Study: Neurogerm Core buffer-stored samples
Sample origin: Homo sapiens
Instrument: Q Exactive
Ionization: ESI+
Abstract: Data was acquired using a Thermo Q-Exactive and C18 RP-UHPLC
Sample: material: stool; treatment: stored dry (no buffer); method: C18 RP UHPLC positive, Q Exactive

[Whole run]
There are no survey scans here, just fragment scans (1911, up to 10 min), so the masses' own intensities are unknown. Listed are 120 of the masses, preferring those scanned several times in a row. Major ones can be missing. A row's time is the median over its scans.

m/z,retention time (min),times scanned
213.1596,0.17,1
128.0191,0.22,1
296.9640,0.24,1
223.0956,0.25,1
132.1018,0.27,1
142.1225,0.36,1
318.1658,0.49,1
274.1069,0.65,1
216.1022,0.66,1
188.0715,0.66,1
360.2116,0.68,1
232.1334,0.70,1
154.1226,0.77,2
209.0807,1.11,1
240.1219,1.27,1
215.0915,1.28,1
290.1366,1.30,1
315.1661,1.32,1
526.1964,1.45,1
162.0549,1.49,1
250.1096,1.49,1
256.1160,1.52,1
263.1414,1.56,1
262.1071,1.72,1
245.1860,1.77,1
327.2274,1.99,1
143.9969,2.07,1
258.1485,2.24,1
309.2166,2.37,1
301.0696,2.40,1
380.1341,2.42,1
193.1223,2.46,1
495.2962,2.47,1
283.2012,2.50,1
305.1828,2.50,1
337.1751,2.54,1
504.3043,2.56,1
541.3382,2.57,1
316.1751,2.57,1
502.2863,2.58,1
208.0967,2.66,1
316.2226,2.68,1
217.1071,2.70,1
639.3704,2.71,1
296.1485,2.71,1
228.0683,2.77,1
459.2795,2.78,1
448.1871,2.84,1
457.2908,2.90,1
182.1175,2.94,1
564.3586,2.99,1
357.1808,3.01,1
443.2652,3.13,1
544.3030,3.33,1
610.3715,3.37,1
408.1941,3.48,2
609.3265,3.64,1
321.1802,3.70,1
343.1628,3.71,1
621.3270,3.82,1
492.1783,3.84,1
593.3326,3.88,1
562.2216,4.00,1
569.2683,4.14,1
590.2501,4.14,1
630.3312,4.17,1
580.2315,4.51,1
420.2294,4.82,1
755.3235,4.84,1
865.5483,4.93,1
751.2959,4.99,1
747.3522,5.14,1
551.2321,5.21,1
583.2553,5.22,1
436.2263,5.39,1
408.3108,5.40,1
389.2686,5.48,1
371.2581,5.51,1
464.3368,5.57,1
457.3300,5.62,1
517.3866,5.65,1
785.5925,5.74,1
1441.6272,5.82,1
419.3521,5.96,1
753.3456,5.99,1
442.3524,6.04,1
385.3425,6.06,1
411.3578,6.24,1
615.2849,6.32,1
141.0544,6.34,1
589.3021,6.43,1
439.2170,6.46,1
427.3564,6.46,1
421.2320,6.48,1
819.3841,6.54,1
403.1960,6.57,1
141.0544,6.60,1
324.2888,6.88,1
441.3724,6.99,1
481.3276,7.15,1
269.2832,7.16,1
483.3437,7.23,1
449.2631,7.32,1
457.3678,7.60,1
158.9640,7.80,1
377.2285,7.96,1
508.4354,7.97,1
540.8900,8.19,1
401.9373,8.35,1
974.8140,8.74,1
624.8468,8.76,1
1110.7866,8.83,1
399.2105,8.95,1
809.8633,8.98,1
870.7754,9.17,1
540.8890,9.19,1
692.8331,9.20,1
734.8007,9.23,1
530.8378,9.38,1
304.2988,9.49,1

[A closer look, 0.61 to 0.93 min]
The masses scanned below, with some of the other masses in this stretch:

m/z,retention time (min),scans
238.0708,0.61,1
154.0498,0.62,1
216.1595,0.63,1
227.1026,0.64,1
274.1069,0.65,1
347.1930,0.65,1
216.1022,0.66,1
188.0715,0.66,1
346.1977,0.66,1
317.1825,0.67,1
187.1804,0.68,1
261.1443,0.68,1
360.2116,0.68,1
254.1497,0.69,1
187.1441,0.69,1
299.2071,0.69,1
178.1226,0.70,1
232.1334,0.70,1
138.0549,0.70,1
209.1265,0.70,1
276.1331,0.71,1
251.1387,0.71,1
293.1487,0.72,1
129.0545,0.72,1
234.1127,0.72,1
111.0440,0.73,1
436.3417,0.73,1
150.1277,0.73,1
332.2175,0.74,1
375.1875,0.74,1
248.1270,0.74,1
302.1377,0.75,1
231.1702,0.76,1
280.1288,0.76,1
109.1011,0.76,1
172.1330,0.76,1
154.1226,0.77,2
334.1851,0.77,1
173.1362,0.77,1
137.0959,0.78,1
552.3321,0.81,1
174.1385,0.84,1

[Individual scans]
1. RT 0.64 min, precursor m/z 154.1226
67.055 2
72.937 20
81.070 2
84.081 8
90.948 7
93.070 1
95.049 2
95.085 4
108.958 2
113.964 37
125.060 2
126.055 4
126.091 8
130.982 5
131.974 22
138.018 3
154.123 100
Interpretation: Ion formula C9H16NO+; adduct and structure open. A better scan would help confirm this.

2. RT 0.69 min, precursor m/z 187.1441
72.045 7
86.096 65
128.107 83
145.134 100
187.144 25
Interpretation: Neutral formula C9H18N2O2 ([M+H]+); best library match N-(5-acetamidopentyl)acetamide, SMILES CC(=O)NCCCCCNC(C)=O. Belongs to Organic acids and derivatives / Carboxylic acids and derivatives.
Assigned peaks:
  72.045 C3H6NO+
  86.096 C5H12N+
  128.107 C7H14NO+ (piece *CCCCCNC(C)=O)
  145.134 C7H17N2O+ loss of C2H2O
  187.144 C9H19N2O2+ (precursor)

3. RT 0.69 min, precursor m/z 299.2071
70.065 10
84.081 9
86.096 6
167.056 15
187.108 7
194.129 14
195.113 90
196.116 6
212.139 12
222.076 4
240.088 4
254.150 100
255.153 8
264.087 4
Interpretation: Tentative composition C14H27N4O3+. Confidence 0.70.
Assigned peaks:
  70.065 C4H8N+
  84.081 C5H10N+
  86.096 C5H12N+
  187.108 C8H15N2O3+
  194.129 C10H16N3O+
  195.113 C10H15N2O2+
  212.139 C10H18N3O2+ loss of C4H9NO
  254.150 C12H20N3O3+ loss of C2H7N

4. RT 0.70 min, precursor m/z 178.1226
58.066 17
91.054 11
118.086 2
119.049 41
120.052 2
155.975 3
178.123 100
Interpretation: Ion formula C11H16NO+; adduct and structure open. Confidence 1.00. Class: Benzene and substituted derivatives.
Structure candidates for C11H16NO [M]+, most likely first:
  0.18 (3-formylphenyl)methyl-trimethylazanium, C[N+](C)(C)Cc1cccc(C=O)c1
  0.18 (2-formylphenyl)methyl-trimethylazanium, C[N+](C)(C)Cc1ccccc1C=O
  0.16 trimethyl(phenacyl)azanium, C[N+](C)(C)CC(=O)c1ccccc1
  0.04 (4-formylphenyl)methyl-trimethylazanium, C[N+](C)(C)Cc1ccc(C=O)cc1
  0.44 other
Assigned peaks:
  58.066 C3H8N+
  91.054 C7H7+ loss of C4H9NO
  119.049 C8H7O+ loss of C3H9N
  178.123 C11H16NO+ (precursor)

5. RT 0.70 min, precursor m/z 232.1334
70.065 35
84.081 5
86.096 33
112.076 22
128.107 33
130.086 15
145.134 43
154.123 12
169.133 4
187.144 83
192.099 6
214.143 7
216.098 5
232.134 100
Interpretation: Tentative composition C14H18NO2+.

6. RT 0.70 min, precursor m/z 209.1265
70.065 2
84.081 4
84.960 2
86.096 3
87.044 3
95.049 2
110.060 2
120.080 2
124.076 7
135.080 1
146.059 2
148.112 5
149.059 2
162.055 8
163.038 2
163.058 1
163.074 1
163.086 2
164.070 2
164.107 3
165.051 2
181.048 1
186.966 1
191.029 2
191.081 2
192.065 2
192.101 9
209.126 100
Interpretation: Comes out with scan 2, and together they fit one molecule, C9H18N2O2, as [M+H]+ there and [M+Na]+ here. That would make the ion C9H18N2NaO2+.

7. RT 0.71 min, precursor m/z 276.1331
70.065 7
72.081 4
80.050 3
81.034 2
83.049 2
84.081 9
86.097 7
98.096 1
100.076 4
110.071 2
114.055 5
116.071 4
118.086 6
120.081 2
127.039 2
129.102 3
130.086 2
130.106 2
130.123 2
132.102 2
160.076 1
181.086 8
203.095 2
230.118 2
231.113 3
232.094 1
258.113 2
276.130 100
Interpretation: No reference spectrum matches. Tentative formulas, best first: C14H18N3O3+, score 0.70. The first would be C14H17N3O3 as [M+H]+. Under C14H18N3O3+: assigned ions: 231.113 C13H15N2O2+, 181.086 C10H13O3+, 160.076 C10H10NO+, 132.102 C6H14NO2+, 130.086 C6H12NO2+, 129.102 C6H13N2O+, 127.039 C6H7O3+, 120.081 C8H10N+, 118.086 C5H12NO2+, 116.071 C5H10NO2+, 114.055 C5H8NO2+, 110.071 C5H8N3+, 100.076 C5H10NO+, 98.096 C6H12N+, 86.097 C5H12N+, 84.081 C5H10N+, 83.049 C5H7O+, 81.034 C5H5O+, 80.050 C5H6N+, 72.081 C4H10N+, 70.065 C4H8N+.

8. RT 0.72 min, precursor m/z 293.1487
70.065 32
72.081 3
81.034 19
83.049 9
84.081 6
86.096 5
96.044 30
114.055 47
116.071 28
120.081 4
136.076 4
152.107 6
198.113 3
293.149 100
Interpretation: Formula only (level 4): C15H20N2O4, [M+H]+.
Assigned peaks:
  70.065 C4H8N+
  72.081 C4H10N+
  81.034 C5H5O+
  83.049 C5H7O+
  84.081 C5H10N+
  86.096 C5H12N+
  96.044 C5H6NO+
  114.055 C5H8NO2+
  116.071 C5H10NO2+
  120.081 C8H10N+
  136.076 C8H10NO+
  152.107 C9H14NO+
  198.113 C10H16NO3+ loss of C5H5NO
  293.149 C15H21N2O4+ (precursor)

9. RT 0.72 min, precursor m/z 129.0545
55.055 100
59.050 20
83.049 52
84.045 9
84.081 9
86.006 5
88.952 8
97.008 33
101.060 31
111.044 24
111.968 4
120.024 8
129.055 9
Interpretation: C6H9O3+; most likely C6H8O3 as [M+H]+. No structure assigned. Confidence 0.79. Class: Lactones.
Structure candidates for C6H8O3 [M+H]+, most likely first:
  0.14 Oxepane-2,7-dione, O=C1CCCCC(=O)O1
  0.86 other
Assigned peaks:
  55.055 C4H7+ loss of C2H2O3
  59.050 C3H7O+ loss of C3H2O2
  83.049 C5H7O+ loss of CH2O2
  101.060 C5H9O2+ loss of CO
  111.044 C6H7O2+ loss of H2O
  129.055 C6H9O3+ (precursor)

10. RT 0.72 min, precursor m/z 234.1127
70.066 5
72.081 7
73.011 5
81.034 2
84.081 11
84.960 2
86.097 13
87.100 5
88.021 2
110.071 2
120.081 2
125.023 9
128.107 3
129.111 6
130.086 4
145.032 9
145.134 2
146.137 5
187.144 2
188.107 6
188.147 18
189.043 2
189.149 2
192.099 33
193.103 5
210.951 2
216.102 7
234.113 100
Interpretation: Tentative composition C13H16NO3+.

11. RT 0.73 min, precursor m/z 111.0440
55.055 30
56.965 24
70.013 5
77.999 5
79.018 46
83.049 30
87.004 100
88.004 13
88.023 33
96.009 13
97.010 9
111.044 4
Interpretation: Ion formula C6H7O2+; adduct and structure open. A better scan would help confirm this. Much of the strong signal is not assigned to this ion.

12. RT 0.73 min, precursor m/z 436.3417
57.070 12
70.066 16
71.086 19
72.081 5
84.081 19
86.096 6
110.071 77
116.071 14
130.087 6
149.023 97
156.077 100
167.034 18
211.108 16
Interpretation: C26H46NO4+; most likely C26H42O4 as [M+NH4]+. No structure assigned. Confidence 0.87. Class: Benzene and substituted derivatives. A better scan would help confirm this.
Structure candidates for C26H42O4 [M+NH4]+, most likely first:
  0.10 Dinonyl phthalate, CCCCCCCCCOC(=O)c1ccccc1C(=O)OCCCCCCCCC
  0.05 Octyl decyl phthalate, CCCCCCCCCCOC(=O)c1ccccc1C(=O)OCCCCCCCC
  0.03 1-O-heptyl 2-O-undecyl benzene-1,2-dicarboxylate, CCCCCCCCCCCOC(=O)c1ccccc1C(=O)OCCCCCCC
  0.03 bis(2-ethylheptyl) benzene-1,2-dicarboxylate, CCCCCC(CC)COC(=O)c1ccccc1C(=O)OCC(CC)CCCCC
  0.79 other
Assigned peaks:
  57.070 C4H9+
  71.086 C5H11+
  149.023 C8H5O3+
  167.034 C8H7O4+

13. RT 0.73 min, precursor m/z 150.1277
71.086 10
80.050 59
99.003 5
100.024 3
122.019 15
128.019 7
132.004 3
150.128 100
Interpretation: Ion formula C10H16N+; adduct and structure open. Confidence 0.94.
Assigned peaks:
  71.086 C5H11+ loss of C5H5N
  80.050 C5H6N+ loss of C5H10
  150.128 C10H16N+ (precursor)

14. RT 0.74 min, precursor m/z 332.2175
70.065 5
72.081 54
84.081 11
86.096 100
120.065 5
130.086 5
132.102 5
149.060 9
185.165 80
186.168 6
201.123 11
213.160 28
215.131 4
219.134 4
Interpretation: C15H30N3O5+; most likely C15H29N3O5 as [M+H]+. No structure assigned. Confidence 0.98.
Structure candidates for C15H29N3O5 [M+H]+, most likely first:
  0.09 Leu-Val-Thr, CC(C)CC(N)C(=O)NC(C(=O)NC(C(=O)O)C(C)O)C(C)C
  0.03 Ile-Val-Thr, CCC(C)C(N)C(=O)NC(C(=O)NC(C(=O)O)C(C)O)C(C)C
  0.88 other
Assigned peaks:
  70.065 C4H8N+
  72.081 C4H10N+
  84.081 C5H10N+
  86.096 C5H12N+
  120.065 C4H10NO3+
  130.086 C6H12NO2+
  132.102 C6H14NO2+
  149.060 C9H9O2+
  185.165 C10H21N2O+
  201.123 C9H17N2O3+
  213.160 C11H21N2O2+
  219.134 C9H19N2O4+

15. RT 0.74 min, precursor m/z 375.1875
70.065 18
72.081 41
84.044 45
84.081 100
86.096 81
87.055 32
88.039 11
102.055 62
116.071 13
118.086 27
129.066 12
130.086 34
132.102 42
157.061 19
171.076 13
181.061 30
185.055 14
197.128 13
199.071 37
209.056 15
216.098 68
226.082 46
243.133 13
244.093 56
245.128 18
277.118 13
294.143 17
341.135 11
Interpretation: C15H27N4O7+; most likely C15H26N4O7 as [M+H]+. No structure assigned. Confidence 0.97.
Structure candidates for C15H26N4O7 [M+H]+, most likely first:
  0.09 Asn-Glu-Ile, CCC(C)C(NC(=O)C(CCC(=O)O)NC(=O)C(N)CC(N)=O)C(=O)O
  0.06 Asn-Glu-Leu, CC(C)CC(NC(=O)C(CCC(=O)O)NC(=O)C(N)CC(N)=O)C(=O)O
  0.85 other
Assigned peaks:
  70.065 C4H8N+
  72.081 C4H10N+
  84.044 C4H6NO+
  84.081 C5H10N+
  86.096 C5H12N+
  87.055 C3H7N2O+
  88.039 C3H6NO2+
  102.055 C4H8NO2+
  116.071 C5H10NO2+
  118.086 C5H12NO2+
  129.066 C5H9N2O2+
  130.086 C6H12NO2+
  132.102 C6H14NO2+
  157.061 C6H9N2O3+
  171.076 C7H11N2O3+
  181.061 C8H9N2O3+
  185.055 C7H9N2O4+
  197.128 C10H17N2O2+
  199.071 C8H11N2O4+
  216.098 C8H14N3O4+
  226.082 C9H12N3O4+
  243.133 C11H19N2O4+
  244.093 C9H14N3O5+
  245.128 C14H17N2O2+
  277.118 C14H17N2O4+

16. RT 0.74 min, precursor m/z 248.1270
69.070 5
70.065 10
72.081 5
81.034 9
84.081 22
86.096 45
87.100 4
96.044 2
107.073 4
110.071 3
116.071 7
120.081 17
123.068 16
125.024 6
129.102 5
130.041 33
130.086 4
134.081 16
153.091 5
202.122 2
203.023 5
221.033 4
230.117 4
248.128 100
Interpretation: Tentative composition C14H18NO3+. Another ion of the same compound would help confirm this. Confidence 0.70.
Assigned peaks:
  69.070 C5H9+
  70.065 C4H8N+
  72.081 C4H10N+
  81.034 C5H5O+
  84.081 C5H10N+
  86.096 C5H12N+
  96.044 C5H6NO+
  116.071 C5H10NO2+
  120.081 C8H10N+
  123.068 C7H9NO+•
  125.024 C6H5O3+
  130.041 C9H6O+•
  130.086 C6H12NO2+
  134.081 C5H12NO3+
  153.091 C9H13O2+ loss of C5H5NO
  202.122 C13H16NO+ loss of CH2O2
  230.117 C14H16NO2+ loss of H2O
  248.128 C14H18NO3+ (precursor)

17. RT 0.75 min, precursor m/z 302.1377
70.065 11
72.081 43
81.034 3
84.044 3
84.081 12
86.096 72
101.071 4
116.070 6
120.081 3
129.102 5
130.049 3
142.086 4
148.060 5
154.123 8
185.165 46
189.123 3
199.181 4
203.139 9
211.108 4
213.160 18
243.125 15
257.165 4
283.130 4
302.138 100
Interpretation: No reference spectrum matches. No formula scored well. Low-mass fragments fit 154.123 C9H16NO+, 116.070 C5H10NO2+, 101.071 C4H9N2O+, 86.096 C5H12N+, 84.081 C5H10N+, 72.081 C4H10N+, 70.065 C4H8N+.

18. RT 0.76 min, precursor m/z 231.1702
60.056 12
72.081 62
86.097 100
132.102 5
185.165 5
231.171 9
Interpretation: [M+H]+ of C11H22N2O3; a weak lead is ValylIsoleucine, CCC(C)C(NC(=O)C(N)C(C)C)C(=O)O or something close to it. Confidence 0.55. Class: Carboxylic acids and derivatives.
Assigned peaks:
  72.081 C4H10N+
  86.097 C5H12N+
  132.102 C6H14NO2+ loss of C5H9NO
  185.165 C10H21N2O+ loss of CH2O2
  231.171 C11H23N2O3+ (precursor)

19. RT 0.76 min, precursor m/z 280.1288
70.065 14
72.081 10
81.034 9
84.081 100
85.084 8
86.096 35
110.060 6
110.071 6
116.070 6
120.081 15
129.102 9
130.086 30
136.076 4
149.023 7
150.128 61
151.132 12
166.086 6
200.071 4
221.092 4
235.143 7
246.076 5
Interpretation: [M+H]+ of C13H17N3O4; probably asparaginyl-phenylalanine, NC(=O)CC(N)C(=O)NC(Cc1ccccc1)C(=O)O or a near isomer. Confidence 0.89. Class: Carboxylic acids and derivatives. A better scan would help confirm this.
Assigned peaks:
  70.065 C4H8N+
  72.081 C4H10N+
  81.034 C5H5O+
  84.081 C5H10N+
  86.096 C5H12N+
  110.060 C6H8NO+
  110.071 C5H8N3+
  116.070 C5H10NO2+
  120.081 C8H10N+
  129.102 C6H13N2O+
  130.086 C6H12NO2+
  136.076 C8H10NO+
  149.023 C8H5O3+
  150.128 C10H16N+
  166.086 C9H12NO2+
  200.071 C12H10NO2+
  221.092 C11H13N2O3+ loss of C2H5NO

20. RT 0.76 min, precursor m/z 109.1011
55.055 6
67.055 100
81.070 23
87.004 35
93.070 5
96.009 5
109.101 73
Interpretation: Ion formula C8H13+; adduct and structure open. Confidence 1.00.
Assigned peaks:
  55.055 C4H7+ loss of C4H6
  67.055 C5H7+ loss of C3H6
  81.070 C6H9+ loss of C2H4
  93.070 C7H9+ loss of CH4
  109.101 C8H13+ (precursor)

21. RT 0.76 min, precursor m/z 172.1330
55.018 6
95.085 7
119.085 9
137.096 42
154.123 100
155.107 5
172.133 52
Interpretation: [M+H]+, C9H17NO2, NCC1(CC(=O)O)CCCCC1, gabapentin [level 2]. (Organic acids and derivatives / Carboxylic acids and derivatives).
Assigned peaks:
  55.018 C3H3O+
  95.085 C7H11+ loss of C2H7NO2
  119.085 C9H11+ loss of 2 H2O + NH3
  137.096 C9H13O+ loss of H2O + NH3
  154.123 C9H16NO+ loss of H2O
  155.107 C9H15O2+ loss of NH3
  172.133 C9H18NO2+ (precursor)

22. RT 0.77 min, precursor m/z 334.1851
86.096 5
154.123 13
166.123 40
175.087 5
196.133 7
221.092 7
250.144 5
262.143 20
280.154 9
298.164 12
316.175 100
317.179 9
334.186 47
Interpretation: C15H28NO7+; most likely C15H27NO7 as [M+H]+. No structure assigned. Confidence 0.91.
Assigned peaks:
  86.096 C5H12N+
  154.123 C9H16NO+
  166.123 C10H16NO+
  196.133 C11H18NO2+
  250.144 C14H20NO3+
  262.143 C15H20NO3+
  280.154 C15H22NO4+ loss of 3 H2O
  298.164 C15H24NO5+ loss of 2 H2O
  316.175 C15H26NO6+ loss of H2O
  334.186 C15H28NO7+ (precursor)

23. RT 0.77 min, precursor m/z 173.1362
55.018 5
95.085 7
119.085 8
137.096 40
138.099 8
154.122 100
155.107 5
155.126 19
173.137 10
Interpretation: Likely gabapentin, NCC1(CC(=O)O)CCCCC1 (C9H17NO2, [M+H]+). Confidence 0.82. Class: Carboxylic acids and derivatives. What was isolated is the M+1 isotope of that ion.

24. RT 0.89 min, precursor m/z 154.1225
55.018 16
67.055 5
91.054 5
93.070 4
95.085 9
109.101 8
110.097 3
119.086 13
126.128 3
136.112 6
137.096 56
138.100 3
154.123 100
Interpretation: [M+H-H2O]+, C9H17NO2, NCC1(CC(=O)O)CCCCC1, gabapentin [level 2]. Belongs to Carboxylic acids and derivatives.
Assigned peaks:
  55.018 C3H3O+ loss of C6H13N
  67.055 C5H7+ loss of C4H9NO
  91.054 C7H7+
  93.070 C7H9+ loss of C2H7NO
  95.085 C7H11+ loss of C2H5NO
  109.101 C8H13+ loss of CH3NO
  110.097 C7H12N+ loss of C2H4O
  119.086 C9H11+ loss of H2O + NH3
  126.128 C8H16N+ loss of CO
  136.112 C9H14N+ loss of H2O
  137.096 C9H13O+ loss of NH3
  154.123 C9H16NO+ (precursor)

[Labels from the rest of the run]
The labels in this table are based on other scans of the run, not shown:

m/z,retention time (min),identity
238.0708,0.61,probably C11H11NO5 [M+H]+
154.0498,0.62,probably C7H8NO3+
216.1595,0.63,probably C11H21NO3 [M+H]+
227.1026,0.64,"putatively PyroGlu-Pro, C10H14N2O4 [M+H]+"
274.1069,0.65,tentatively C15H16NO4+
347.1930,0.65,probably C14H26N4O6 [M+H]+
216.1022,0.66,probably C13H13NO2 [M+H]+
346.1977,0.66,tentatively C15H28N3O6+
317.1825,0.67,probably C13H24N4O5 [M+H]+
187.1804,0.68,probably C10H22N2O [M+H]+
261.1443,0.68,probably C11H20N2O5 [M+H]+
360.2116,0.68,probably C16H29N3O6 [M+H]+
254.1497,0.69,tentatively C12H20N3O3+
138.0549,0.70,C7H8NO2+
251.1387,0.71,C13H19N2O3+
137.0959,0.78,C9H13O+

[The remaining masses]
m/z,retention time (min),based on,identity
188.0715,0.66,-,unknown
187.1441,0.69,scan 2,"putatively N-(5-acetamidopentyl)acetamide, C9H18N2O2 [M+H]+"
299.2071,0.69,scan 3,tentatively C14H27N4O3+
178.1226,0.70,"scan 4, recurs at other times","C11H16NO+ (perhaps background, or a peak's tail)"
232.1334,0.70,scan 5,tentatively C14H18NO2+
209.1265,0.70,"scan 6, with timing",probably [M+Na]+ of the molecule that gives 187.1441 (putatively N-(5-acetamidopentyl)acetamide)
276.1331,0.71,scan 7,unknown
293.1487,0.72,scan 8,probably C15H20N2O4 [M+H]+
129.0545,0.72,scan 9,probably C6H8O3 [M+H]+
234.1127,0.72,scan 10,tentatively C13H16NO3+
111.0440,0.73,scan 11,probably C6H7O2+ (the spectrum may be mixed)
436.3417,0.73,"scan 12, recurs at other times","probably C26H42O4 [M+NH4]+ (perhaps background, or a peak's tail)"
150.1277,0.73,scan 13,C10H16N+
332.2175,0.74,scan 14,probably C15H29N3O5 [M+H]+
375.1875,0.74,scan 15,probably C15H26N4O7 [M+H]+
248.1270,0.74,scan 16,tentatively C14H18NO3+
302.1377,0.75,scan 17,unknown
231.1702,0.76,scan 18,"tentatively ValylIsoleucine or an isomer, C11H22N2O3 [M+H]+"
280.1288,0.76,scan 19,"likely asparaginyl-phenylalanine or an isomer, C13H17N3O4 [M+H]+"
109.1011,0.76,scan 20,C8H13+
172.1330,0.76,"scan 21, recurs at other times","putatively gabapentin, C9H17NO2 [M+H]+ (perhaps background, or a peak's tail)"
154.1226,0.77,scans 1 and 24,"putatively gabapentin, C9H17NO2 [M+H-H2O]+"
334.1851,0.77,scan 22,probably C15H27NO7 [M+H]+
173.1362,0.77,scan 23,perhaps an isotope peak of C9H18NO2+
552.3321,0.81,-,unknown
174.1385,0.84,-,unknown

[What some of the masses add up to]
- At 0.69 min, 2 masses probably come from one molecule, putatively N-(5-acetamidopentyl)acetamide (C9H18N2O2): 187.1441 [M+H]+ and 209.1265 [M+Na]+.